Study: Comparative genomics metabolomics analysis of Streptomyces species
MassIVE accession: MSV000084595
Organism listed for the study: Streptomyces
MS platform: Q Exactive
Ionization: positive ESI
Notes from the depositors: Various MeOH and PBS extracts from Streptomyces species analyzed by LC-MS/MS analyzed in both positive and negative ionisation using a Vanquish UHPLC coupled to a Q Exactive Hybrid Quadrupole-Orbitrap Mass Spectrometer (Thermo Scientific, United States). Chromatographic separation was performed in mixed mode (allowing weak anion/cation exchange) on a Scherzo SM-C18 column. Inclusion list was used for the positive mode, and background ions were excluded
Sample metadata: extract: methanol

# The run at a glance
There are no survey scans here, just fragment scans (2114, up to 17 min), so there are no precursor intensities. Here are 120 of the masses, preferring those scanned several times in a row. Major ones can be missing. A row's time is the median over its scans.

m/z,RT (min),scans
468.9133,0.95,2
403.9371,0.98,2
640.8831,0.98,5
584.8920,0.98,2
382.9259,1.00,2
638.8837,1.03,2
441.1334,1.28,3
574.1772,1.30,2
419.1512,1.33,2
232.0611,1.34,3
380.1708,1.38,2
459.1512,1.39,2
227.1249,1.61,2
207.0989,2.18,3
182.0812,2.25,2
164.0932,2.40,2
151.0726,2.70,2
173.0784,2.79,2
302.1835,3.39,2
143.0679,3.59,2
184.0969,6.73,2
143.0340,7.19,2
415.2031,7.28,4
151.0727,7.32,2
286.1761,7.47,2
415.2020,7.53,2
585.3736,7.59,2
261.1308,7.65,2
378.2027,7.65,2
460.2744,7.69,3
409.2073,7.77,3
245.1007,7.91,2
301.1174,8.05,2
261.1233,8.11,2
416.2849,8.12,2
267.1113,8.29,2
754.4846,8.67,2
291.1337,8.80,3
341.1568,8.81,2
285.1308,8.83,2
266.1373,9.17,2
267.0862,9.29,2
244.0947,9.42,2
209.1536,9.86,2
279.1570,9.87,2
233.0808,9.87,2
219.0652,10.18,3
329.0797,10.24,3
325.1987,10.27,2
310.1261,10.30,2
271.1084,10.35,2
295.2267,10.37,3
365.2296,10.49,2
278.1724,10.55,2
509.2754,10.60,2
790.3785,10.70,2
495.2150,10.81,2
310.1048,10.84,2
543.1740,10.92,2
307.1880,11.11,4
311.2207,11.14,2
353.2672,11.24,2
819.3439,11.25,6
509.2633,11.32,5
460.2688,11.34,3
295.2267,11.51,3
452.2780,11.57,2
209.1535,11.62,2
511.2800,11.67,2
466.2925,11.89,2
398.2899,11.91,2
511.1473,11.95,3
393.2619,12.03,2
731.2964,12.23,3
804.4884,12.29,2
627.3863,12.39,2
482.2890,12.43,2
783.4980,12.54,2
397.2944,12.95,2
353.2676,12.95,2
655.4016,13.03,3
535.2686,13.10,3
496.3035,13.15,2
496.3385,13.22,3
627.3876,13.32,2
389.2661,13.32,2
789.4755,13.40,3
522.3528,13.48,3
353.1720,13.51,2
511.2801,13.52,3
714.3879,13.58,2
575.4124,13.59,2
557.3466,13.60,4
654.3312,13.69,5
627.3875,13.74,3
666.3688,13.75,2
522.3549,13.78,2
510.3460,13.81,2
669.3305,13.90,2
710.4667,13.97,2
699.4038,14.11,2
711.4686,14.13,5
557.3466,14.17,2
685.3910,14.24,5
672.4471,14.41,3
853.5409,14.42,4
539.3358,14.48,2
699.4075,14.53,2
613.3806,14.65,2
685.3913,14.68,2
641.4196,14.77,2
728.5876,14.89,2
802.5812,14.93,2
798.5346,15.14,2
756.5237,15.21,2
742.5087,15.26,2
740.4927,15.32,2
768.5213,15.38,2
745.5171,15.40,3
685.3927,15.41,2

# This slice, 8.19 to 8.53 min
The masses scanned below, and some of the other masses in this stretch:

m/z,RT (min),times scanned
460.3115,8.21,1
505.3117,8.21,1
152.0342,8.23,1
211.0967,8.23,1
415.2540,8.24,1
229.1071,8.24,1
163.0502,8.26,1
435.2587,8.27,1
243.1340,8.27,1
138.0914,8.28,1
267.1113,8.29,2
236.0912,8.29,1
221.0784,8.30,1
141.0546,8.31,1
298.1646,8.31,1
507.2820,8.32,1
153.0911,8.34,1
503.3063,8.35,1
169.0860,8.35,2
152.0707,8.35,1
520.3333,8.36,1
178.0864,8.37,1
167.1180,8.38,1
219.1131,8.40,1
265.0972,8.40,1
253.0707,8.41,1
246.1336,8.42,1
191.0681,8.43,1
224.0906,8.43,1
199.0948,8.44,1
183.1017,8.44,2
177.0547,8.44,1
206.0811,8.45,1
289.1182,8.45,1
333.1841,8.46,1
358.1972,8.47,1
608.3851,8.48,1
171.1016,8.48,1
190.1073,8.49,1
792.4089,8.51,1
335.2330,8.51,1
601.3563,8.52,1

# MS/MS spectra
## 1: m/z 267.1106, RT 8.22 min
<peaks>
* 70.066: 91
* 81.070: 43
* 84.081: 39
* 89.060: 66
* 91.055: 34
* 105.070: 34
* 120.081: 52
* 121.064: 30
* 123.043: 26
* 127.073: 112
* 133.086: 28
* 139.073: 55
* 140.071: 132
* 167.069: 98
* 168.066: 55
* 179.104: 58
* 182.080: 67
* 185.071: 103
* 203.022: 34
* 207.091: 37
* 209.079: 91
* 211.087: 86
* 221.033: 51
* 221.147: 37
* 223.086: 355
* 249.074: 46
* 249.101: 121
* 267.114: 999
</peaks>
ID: Ion formula probably C16H15N2O2+. Confidence 0.75.
Peak assignments:
70.066: C4H8N+
81.070: C6H9+
91.055: C7H7+
105.070: C8H9+
120.081: C8H10N+
121.064: C8H9O+
140.071: C7H10NO2+
185.071: C11H9N2O+ (loss of C5H6O)
211.087: C13H11N2O+ (loss of C3H4O)
223.086: C14H11N2O+ (loss of C2H4O)
267.114: C16H15N2O2+ precursor

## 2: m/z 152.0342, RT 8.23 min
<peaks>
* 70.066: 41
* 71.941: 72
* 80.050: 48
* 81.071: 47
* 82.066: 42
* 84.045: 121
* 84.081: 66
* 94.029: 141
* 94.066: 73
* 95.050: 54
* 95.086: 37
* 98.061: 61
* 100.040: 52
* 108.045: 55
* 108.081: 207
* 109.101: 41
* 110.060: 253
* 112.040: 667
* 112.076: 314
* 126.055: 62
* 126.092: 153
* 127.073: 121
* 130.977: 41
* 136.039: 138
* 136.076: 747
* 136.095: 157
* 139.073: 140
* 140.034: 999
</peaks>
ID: Composition C7H6NO3+; not identified further. Some main peaks are unassigned, so the spectrum may be mixed.

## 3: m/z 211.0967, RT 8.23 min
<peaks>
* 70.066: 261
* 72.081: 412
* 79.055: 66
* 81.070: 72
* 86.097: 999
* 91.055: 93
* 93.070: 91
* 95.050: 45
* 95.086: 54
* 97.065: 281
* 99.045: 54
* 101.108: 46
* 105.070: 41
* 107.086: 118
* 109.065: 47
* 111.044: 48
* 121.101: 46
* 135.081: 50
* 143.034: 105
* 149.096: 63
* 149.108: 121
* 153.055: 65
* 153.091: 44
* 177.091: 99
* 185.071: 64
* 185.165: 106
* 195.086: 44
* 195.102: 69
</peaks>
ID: Precursor loses C5H8 to 143.034. By mass alone: 153.055 C8H9O3+, 149.096 C10H13O+, 107.086 C8H11+, 99.045 C5H7O2+, 97.065 C6H9O+, 95.086 C7H11+, 93.070 C7H9+, 91.055 C7H7+, 81.070 C6H9+, 79.055 C6H7+, 72.081 C4H10N+, 70.066 C4H8N+.

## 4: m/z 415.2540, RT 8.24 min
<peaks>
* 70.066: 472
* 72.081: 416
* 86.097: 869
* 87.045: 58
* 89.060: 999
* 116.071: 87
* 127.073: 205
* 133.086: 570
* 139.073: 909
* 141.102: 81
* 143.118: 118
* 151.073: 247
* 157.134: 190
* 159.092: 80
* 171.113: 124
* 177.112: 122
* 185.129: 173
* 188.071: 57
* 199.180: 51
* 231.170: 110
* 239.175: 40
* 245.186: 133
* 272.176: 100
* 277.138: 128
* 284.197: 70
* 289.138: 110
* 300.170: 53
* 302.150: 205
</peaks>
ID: By mass alone: 171.113 C8H15N2O2+, 159.092 C10H11N2+, 157.134 C8H17N2O+, 143.118 C7H15N2O+, 141.102 C7H13N2O+, 133.086 C6H13O3+, 116.071 C5H10NO2+, 89.060 C4H9O2+, 87.045 C4H7O2+, 86.097 C5H12N+, 72.081 C4H10N+, 70.066 C4H8N+.

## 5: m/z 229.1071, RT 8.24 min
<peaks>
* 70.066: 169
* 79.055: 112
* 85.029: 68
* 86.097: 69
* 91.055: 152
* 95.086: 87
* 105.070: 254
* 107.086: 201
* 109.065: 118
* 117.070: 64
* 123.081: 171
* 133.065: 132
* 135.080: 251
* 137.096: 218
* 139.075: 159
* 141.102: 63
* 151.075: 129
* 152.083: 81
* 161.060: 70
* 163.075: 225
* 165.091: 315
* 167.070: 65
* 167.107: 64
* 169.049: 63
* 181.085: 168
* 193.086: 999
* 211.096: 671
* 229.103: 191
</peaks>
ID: Precursor loses H2O to 211.096, 2 H2O to 193.086, CH2O2 + H2O to 165.091. By mass alone: 137.096 C9H13O+, 135.080 C9H11O+, 123.081 C8H11O+, 109.065 C7H9O+, 107.086 C8H11+, 105.070 C8H9+, 95.086 C7H11+, 91.055 C7H7+, 86.097 C5H12N+, 85.029 C4H5O2+, 79.055 C6H7+, 70.066 C4H8N+.

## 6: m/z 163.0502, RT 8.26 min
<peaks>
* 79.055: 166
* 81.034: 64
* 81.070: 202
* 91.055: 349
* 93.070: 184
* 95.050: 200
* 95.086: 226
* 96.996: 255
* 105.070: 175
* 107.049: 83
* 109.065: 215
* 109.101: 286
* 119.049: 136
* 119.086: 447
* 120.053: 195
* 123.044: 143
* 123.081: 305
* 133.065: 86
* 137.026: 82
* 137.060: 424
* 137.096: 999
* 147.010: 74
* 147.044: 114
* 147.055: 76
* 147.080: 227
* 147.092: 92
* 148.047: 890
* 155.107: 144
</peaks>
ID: Ion formula probably C8H7N2O2+. A better scan would help confirm this. Some main peaks are unassigned, so the spectrum may be mixed.

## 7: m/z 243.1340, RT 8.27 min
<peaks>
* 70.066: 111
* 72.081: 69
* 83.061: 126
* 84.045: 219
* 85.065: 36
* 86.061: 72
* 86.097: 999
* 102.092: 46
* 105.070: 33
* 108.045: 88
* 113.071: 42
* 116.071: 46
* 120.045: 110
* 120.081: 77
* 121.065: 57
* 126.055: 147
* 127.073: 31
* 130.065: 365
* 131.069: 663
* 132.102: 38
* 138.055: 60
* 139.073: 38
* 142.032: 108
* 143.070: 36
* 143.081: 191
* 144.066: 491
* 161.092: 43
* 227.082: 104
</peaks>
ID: Ion formula probably C11H19N2O4+. Confidence 0.63.
Peak assignments:
70.066: C4H8N+
72.081: C4H10N+
83.061: C4H7N2+
84.045: C4H6NO+
86.061: C4H8NO+
86.097: C5H12N+
102.092: C5H12NO+
108.045: C6H6NO+
113.071: C5H9N2O+
116.071: C5H10NO2+
120.045: C7H6NO+
120.081: C8H10N+
121.065: C8H9O+
126.055: C6H8NO2+
130.065: C9H8N+
138.055: C7H8NO2+
143.081: C6H11N2O2+
144.066: C6H10NO3+ (loss of C5H9NO)
161.092: C6H13N2O3+ (loss of C5H6O)

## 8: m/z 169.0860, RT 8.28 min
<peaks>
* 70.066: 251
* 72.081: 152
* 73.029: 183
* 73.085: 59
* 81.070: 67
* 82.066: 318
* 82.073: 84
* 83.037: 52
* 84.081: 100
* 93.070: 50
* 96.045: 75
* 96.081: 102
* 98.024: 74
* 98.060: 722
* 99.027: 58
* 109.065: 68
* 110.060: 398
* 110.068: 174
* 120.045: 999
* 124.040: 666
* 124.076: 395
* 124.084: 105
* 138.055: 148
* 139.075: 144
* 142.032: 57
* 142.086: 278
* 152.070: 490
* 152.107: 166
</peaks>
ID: Precursor loses CH2O to 139.075. By mass alone: 138.055 C7H8NO2+, 124.076 C7H10NO+, 124.040 C6H6NO2+, 110.060 C6H8NO+, 109.065 C7H9O+, 98.060 C5H8NO+, 98.024 C4H4NO2+, 96.081 C6H10N+, 96.045 C5H6NO+, 93.070 C7H9+, 81.070 C6H9+, 73.029 C3H5O2+.

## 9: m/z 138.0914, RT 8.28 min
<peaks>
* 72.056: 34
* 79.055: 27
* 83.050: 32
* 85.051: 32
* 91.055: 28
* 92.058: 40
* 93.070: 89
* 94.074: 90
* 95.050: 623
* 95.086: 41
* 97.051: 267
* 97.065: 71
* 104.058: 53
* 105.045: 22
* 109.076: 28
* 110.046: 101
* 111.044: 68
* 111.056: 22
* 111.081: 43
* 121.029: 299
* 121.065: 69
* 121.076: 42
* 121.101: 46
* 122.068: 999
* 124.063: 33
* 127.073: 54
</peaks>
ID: Composition C8H12NO+; not identified further. Some main peaks are unassigned, so the spectrum may be mixed.

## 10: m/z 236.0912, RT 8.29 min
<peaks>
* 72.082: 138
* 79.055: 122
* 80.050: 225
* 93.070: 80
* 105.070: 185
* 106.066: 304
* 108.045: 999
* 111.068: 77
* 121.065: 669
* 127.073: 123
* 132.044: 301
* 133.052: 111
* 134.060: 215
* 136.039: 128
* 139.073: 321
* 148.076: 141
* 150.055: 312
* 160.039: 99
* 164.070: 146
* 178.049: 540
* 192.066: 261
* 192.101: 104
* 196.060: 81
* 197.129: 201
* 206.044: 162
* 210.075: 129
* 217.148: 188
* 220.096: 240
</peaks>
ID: Ion formula probably C12H14NO4+. A better scan would help confirm this. Confidence 0.64.
Peak assignments:
72.082: C4H10N+
79.055: C6H7+
80.050: C5H6N+
93.070: C7H9+
105.070: C8H9+
106.066: C7H8N+
108.045: C6H6NO+
121.065: C8H9O+
132.044: C8H6NO+
133.052: C8H7NO+•
134.060: C8H8NO+
136.039: C7H6NO2+
148.076: C9H10NO+ (loss of C3H4O3)
150.055: C8H8NO2+ (loss of C4H6O2)
160.039: C9H6NO2+ (loss of C3H8O2)
164.070: C9H10NO2+ (loss of C3H4O2)
178.049: C9H8NO3+ (loss of C3H6O)
192.066: C10H10NO3+ (loss of C2H4O)
192.101: C11H14NO2+ (loss of CO2)
196.060: C9H10NO4+ (loss of C3H4)

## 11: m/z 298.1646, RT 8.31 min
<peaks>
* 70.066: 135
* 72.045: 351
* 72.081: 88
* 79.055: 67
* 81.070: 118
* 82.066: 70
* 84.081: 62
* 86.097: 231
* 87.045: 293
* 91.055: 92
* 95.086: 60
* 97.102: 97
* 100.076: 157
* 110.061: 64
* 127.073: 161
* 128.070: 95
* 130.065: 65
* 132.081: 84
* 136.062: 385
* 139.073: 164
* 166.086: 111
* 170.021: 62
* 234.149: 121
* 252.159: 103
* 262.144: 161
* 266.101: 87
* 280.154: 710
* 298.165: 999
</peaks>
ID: Ion formula probably C15H24NO5+. Confidence 0.78.
Peak assignments:
70.066: C4H8N+
72.045: C3H6NO+
72.081: C4H10N+
79.055: C6H7+
81.070: C6H9+
82.066: C5H8N+
84.081: C5H10N+
86.097: C5H12N+
87.045: C4H7O2+
91.055: C7H7+
95.086: C7H11+
97.102: C7H13+
100.076: C5H10NO+
110.061: C6H8NO+
130.065: C9H8N+
132.081: C9H10N+
166.086: C9H12NO2+
234.149: C14H20NO2+ (loss of CH2O2 + H2O)
252.159: C14H22NO3+ (loss of CH2O2)
262.144: C15H20NO3+ (loss of 2 H2O)
280.154: C15H22NO4+ (loss of H2O)
298.165: C15H24NO5+ precursor

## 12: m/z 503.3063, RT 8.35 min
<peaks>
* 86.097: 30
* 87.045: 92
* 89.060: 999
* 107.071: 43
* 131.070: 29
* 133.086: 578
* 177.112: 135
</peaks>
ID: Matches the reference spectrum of undecaethylene glycol. Formula C22H46O12, ion [M+H]+, structure OCCOCCOCCOCCOCCOCCOCCOCCOCCOCCOCCO.
Peak assignments:
87.045: C4H7O2+
89.060: C4H9O2+
107.071: C4H11O3+
131.070: C6H11O3+
133.086: C6H13O3+
177.112: C8H17O4+

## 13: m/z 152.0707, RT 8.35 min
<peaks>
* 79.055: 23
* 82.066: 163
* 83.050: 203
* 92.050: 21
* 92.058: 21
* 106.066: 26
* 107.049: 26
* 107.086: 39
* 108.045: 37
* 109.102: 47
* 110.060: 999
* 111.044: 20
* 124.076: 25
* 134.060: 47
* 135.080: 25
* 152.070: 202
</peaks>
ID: Composition C8H10NO2+; not identified further. Confidence 1.00.
Peak assignments:
82.066: C5H8N+ (loss of C3H2O2)
83.050: C5H7O+ (loss of C3H3NO)
110.060: C6H8NO+ (loss of C2H2O)
134.060: C8H8NO+ (loss of H2O)
152.070: C8H10NO2+ precursor

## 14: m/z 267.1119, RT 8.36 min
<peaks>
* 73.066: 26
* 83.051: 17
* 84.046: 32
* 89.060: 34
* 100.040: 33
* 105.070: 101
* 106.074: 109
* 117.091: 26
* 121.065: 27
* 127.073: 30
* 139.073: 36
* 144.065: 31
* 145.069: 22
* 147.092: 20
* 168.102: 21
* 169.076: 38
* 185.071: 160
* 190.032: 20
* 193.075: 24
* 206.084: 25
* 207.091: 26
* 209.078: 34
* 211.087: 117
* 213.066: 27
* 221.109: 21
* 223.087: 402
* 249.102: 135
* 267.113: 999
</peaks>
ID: C16H15N2O2+; most likely C16H14N2O2 as [M+H]+. No structure assigned. Confidence 0.89.
Peak assignments:
100.040: C4H6NO2+
105.070: C8H9+
121.065: C8H9O+
147.092: C9H11N2+
169.076: C11H9N2+ (loss of C5H6O2)
185.071: C11H9N2O+ (loss of C5H6O)
207.091: C14H11N2+ (loss of C2H4O2)
211.087: C13H11N2O+ (loss of C3H4O)
213.066: C12H9N2O2+ (loss of C4H6)
221.109: C15H13N2+ (loss of CH2O2)
223.087: C14H11N2O+ (loss of C2H4O)
249.102: C16H13N2O+ (loss of H2O)
267.113: C16H15N2O2+ precursor
Chance of each structure for C16H14N2O2 [M+H]+:
O=CCCCC(=O)c1nccc2c1[nH]c1ccccc12 (in silico) 0.11
CC(=O)CCC(=O)c1nccc2c1[nH]c1ccccc12 (in silico) 0.05
not listed 0.84

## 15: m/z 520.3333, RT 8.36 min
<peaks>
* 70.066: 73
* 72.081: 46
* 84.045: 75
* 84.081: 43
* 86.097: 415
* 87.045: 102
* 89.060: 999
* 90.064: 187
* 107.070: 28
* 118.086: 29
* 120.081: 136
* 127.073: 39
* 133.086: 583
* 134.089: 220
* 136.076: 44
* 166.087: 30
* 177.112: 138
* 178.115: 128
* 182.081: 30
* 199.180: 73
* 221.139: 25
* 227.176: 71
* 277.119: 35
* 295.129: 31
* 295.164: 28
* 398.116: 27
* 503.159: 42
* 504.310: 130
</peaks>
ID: Appears at about the same time as scan 12, and the two masses fit one molecule, C22H46O12, as [M+H]+ there and [M+NH4]+ here. The ion is then C22H50NO12+.
Peak assignments:
87.045: C4H7O2+
89.060: C4H9O2+
133.086: C6H13O3+
177.112: C8H17O4+

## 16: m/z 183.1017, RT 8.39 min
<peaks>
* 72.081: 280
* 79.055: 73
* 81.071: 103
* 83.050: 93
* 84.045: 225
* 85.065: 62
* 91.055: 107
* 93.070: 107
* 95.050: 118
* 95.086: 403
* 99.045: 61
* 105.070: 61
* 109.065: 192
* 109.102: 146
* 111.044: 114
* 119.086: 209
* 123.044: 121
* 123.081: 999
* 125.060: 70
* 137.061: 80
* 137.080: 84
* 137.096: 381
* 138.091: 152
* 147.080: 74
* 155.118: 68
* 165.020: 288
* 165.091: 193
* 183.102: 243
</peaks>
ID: Composition C10H15O3+; not identified further. Confidence 1.00.
Peak assignments:
79.055: C6H7+
81.071: C6H9+
83.050: C5H7O+
85.065: C5H9O+ (loss of C5H6O2)
91.055: C7H7+ (loss of C3H8O3)
93.070: C7H9+ (loss of C3H6O3)
95.050: C6H7O+ (loss of C4H8O2)
95.086: C7H11+ (loss of C3H4O3)
99.045: C5H7O2+ (loss of C5H8O)
105.070: C8H9+ (loss of C2H6O3)
109.065: C7H9O+ (loss of C3H6O2)
109.102: C8H13+ (loss of C2H2O3)
111.044: C6H7O2+ (loss of C4H8O)
119.086: C9H11+ (loss of CH2O2 + H2O)
123.044: C7H7O2+ (loss of C3H8O)
123.081: C8H11O+ (loss of C2H4O2)
125.060: C7H9O2+ (loss of C3H6O)
137.061: C8H9O2+ (loss of C2H6O)
137.096: C9H13O+ (loss of CH2O2)
147.080: C10H11O+ (loss of 2 H2O)
165.091: C10H13O2+ (loss of H2O)
183.102: C10H15O3+ precursor

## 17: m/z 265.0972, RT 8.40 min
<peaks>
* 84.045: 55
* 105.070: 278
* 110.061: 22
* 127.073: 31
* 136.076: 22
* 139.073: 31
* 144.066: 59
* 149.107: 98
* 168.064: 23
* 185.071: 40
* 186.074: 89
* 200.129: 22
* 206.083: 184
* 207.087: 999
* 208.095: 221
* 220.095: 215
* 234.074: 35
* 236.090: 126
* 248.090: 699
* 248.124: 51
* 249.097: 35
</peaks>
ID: Composition C16H13N2O2+; not identified further. A better scan would help confirm this. Some main peaks are unassigned, so the spectrum may be mixed.

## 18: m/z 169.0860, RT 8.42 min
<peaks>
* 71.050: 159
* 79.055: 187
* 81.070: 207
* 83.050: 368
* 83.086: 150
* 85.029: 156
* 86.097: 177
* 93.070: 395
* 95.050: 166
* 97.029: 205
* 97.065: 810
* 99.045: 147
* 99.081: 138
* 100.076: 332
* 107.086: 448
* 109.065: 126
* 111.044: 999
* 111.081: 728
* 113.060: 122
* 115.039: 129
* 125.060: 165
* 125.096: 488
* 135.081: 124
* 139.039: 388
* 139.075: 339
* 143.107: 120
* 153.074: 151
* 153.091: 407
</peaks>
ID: Precursor loses CH2O to 139.075, CO2 to 125.096, C2H4O2 to 109.065, C3H2O3 to 83.086. By mass alone: 139.039 C7H7O3+, 135.081 C9H11O+, 125.096 C8H13O+, 125.060 C7H9O2+, 115.039 C5H7O3+, 113.060 C6H9O2+, 111.081 C7H11O+, 111.044 C6H7O2+, 109.065 C7H9O+, 107.086 C8H11+, 100.076 C5H10NO+, 99.081 C6H11O+, 99.045 C5H7O2+, 97.065 C6H9O+, 97.029 C5H5O2+, 95.050 C6H7O+, 93.070 C7H9+, 85.029 C4H5O2+, 83.086 C6H11+, 83.050 C5H7O+, 81.070 C6H9+, 79.055 C6H7+, 71.050 C4H7O+.

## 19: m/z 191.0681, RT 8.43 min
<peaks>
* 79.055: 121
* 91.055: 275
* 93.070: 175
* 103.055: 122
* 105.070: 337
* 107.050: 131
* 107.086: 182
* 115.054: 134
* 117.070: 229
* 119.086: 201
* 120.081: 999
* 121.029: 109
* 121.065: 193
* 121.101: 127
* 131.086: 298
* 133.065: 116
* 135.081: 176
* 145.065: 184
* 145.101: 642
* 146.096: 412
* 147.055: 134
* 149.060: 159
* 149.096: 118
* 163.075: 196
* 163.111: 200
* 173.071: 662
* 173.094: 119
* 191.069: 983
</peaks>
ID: By mass alone: 135.081 C9H11O+, 121.065 C8H9O+, 119.086 C9H11+, 107.086 C8H11+, 107.050 C7H7O+, 105.070 C8H9+, 93.070 C7H9+, 91.055 C7H7+, 79.055 C6H7+.

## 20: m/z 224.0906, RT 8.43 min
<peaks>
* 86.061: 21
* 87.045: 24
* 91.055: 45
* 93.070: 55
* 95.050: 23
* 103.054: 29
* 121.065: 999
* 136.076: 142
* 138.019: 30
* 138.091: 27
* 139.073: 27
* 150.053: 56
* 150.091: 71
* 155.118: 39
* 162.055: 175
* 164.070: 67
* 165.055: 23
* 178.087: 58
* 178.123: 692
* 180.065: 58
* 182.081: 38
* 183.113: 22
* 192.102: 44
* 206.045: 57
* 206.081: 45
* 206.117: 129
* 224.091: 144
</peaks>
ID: By mass alone: 136.076 C8H10NO+, 121.065 C8H9O+, 93.070 C7H9+.

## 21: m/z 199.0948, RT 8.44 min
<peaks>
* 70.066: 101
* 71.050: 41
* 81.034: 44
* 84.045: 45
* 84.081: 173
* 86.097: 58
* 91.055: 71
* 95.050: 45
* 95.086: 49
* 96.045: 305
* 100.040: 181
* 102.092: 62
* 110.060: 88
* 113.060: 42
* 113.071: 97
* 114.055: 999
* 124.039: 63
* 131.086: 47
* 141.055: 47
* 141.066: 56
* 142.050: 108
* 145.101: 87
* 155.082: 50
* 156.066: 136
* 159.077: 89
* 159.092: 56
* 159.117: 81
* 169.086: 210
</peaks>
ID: By mass alone: 159.077 C6H11N2O3+, 156.066 C7H10NO3+, 145.101 C11H13+, 142.050 C6H8NO3+, 141.066 C6H9N2O2+, 124.039 C6H6NO2+, 70.066 C4H8N+.

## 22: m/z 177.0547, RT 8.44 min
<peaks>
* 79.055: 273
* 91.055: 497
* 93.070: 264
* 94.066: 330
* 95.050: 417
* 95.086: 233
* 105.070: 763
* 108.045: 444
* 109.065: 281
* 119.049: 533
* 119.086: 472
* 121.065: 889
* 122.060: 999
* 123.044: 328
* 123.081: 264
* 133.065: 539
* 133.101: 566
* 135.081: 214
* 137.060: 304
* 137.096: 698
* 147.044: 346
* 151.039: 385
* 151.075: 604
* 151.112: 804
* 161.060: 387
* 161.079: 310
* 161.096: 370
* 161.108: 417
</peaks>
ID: Ion formula probably C10H9O3+. Some main peaks are unassigned, so the spectrum may be mixed.

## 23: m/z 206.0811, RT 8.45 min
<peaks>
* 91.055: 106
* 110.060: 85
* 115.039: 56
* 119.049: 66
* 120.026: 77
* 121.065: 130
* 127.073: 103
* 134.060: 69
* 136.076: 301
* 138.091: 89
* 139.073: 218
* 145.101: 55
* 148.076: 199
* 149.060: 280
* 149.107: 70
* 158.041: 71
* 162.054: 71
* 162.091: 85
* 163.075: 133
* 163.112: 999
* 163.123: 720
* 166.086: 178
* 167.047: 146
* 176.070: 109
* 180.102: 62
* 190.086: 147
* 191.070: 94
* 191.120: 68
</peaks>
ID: Ion formula probably C11H12NO3+. A better scan would help confirm this. Some main peaks are unassigned, so the spectrum may be mixed.

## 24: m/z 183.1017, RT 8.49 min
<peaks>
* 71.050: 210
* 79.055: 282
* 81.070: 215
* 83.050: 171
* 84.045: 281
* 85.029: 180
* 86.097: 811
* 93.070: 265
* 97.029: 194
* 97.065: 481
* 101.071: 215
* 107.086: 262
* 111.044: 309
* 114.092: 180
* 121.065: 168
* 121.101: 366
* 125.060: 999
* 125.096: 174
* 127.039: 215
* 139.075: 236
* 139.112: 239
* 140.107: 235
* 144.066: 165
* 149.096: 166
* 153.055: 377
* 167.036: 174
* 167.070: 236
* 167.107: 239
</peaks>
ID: Precursor loses CO2 to 139.112, C4H8 to 127.039. By mass alone: 153.055 C8H9O3+, 149.096 C10H13O+, 139.112 C9H15O+, 127.039 C6H7O3+, 125.096 C8H13O+, 125.060 C7H9O2+, 121.101 C9H13+, 121.065 C8H9O+, 114.092 C6H12NO+, 111.044 C6H7O2+, 107.086 C8H11+, 97.065 C6H9O+, 97.029 C5H5O2+, 93.070 C7H9+, 85.029 C4H5O2+, 83.050 C5H7O+, 81.070 C6H9+, 79.055 C6H7+, 71.050 C4H7O+.

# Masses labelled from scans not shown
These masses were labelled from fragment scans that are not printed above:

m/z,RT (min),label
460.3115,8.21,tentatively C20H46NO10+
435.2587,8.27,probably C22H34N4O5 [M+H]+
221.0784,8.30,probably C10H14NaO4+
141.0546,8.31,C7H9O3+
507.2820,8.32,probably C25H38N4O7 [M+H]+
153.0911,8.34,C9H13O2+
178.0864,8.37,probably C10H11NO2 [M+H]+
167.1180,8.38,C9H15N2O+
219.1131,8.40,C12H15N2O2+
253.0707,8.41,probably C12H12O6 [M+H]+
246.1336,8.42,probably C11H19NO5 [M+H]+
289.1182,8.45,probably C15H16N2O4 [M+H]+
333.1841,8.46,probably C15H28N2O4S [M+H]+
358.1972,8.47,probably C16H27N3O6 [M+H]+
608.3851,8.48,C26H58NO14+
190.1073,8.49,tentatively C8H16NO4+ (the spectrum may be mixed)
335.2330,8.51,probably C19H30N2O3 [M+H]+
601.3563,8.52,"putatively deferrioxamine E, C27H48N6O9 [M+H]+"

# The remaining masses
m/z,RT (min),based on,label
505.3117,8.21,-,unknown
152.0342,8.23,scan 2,probably C7H6NO3+ (the spectrum may be mixed)
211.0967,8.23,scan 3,unknown
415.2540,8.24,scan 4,unknown
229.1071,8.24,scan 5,unknown
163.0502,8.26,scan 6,tentatively C8H7N2O2+ (the spectrum may be mixed)
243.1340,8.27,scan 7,tentatively C11H19N2O4+
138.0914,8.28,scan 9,probably C8H12NO+ (the spectrum may be mixed)
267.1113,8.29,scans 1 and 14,probably C16H14N2O2 [M+H]+
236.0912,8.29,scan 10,tentatively C12H14NO4+
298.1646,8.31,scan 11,tentatively C15H24NO5+
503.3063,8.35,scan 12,"putatively undecaethylene glycol, C22H46O12 [M+H]+, usually a lab contaminant"
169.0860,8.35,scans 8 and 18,unknown
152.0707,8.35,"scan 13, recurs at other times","C8H10NO2+ (perhaps background, or a peak's tail)"
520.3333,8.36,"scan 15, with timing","probably [M+NH4]+ of the molecule that gives 503.3063 (putatively undecaethylene glycol), usually a lab contaminant"
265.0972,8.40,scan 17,probably C16H13N2O2+ (the spectrum may be mixed)
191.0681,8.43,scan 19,unknown
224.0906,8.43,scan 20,unknown
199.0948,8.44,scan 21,unknown
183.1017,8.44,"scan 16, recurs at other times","C10H15O3+ (perhaps background, or a peak's tail)"
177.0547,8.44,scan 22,tentatively C10H9O3+ (the spectrum may be mixed)
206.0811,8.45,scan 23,tentatively C11H12NO3+ (the spectrum may be mixed)
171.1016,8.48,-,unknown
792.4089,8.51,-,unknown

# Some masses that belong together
- At 8.35 min, 2 masses probably come from one molecule, putatively undecaethylene glycol (C22H46O12), usually a lab contaminant: 503.3063 [M+H]+ and 520.3333 [M+NH4]+.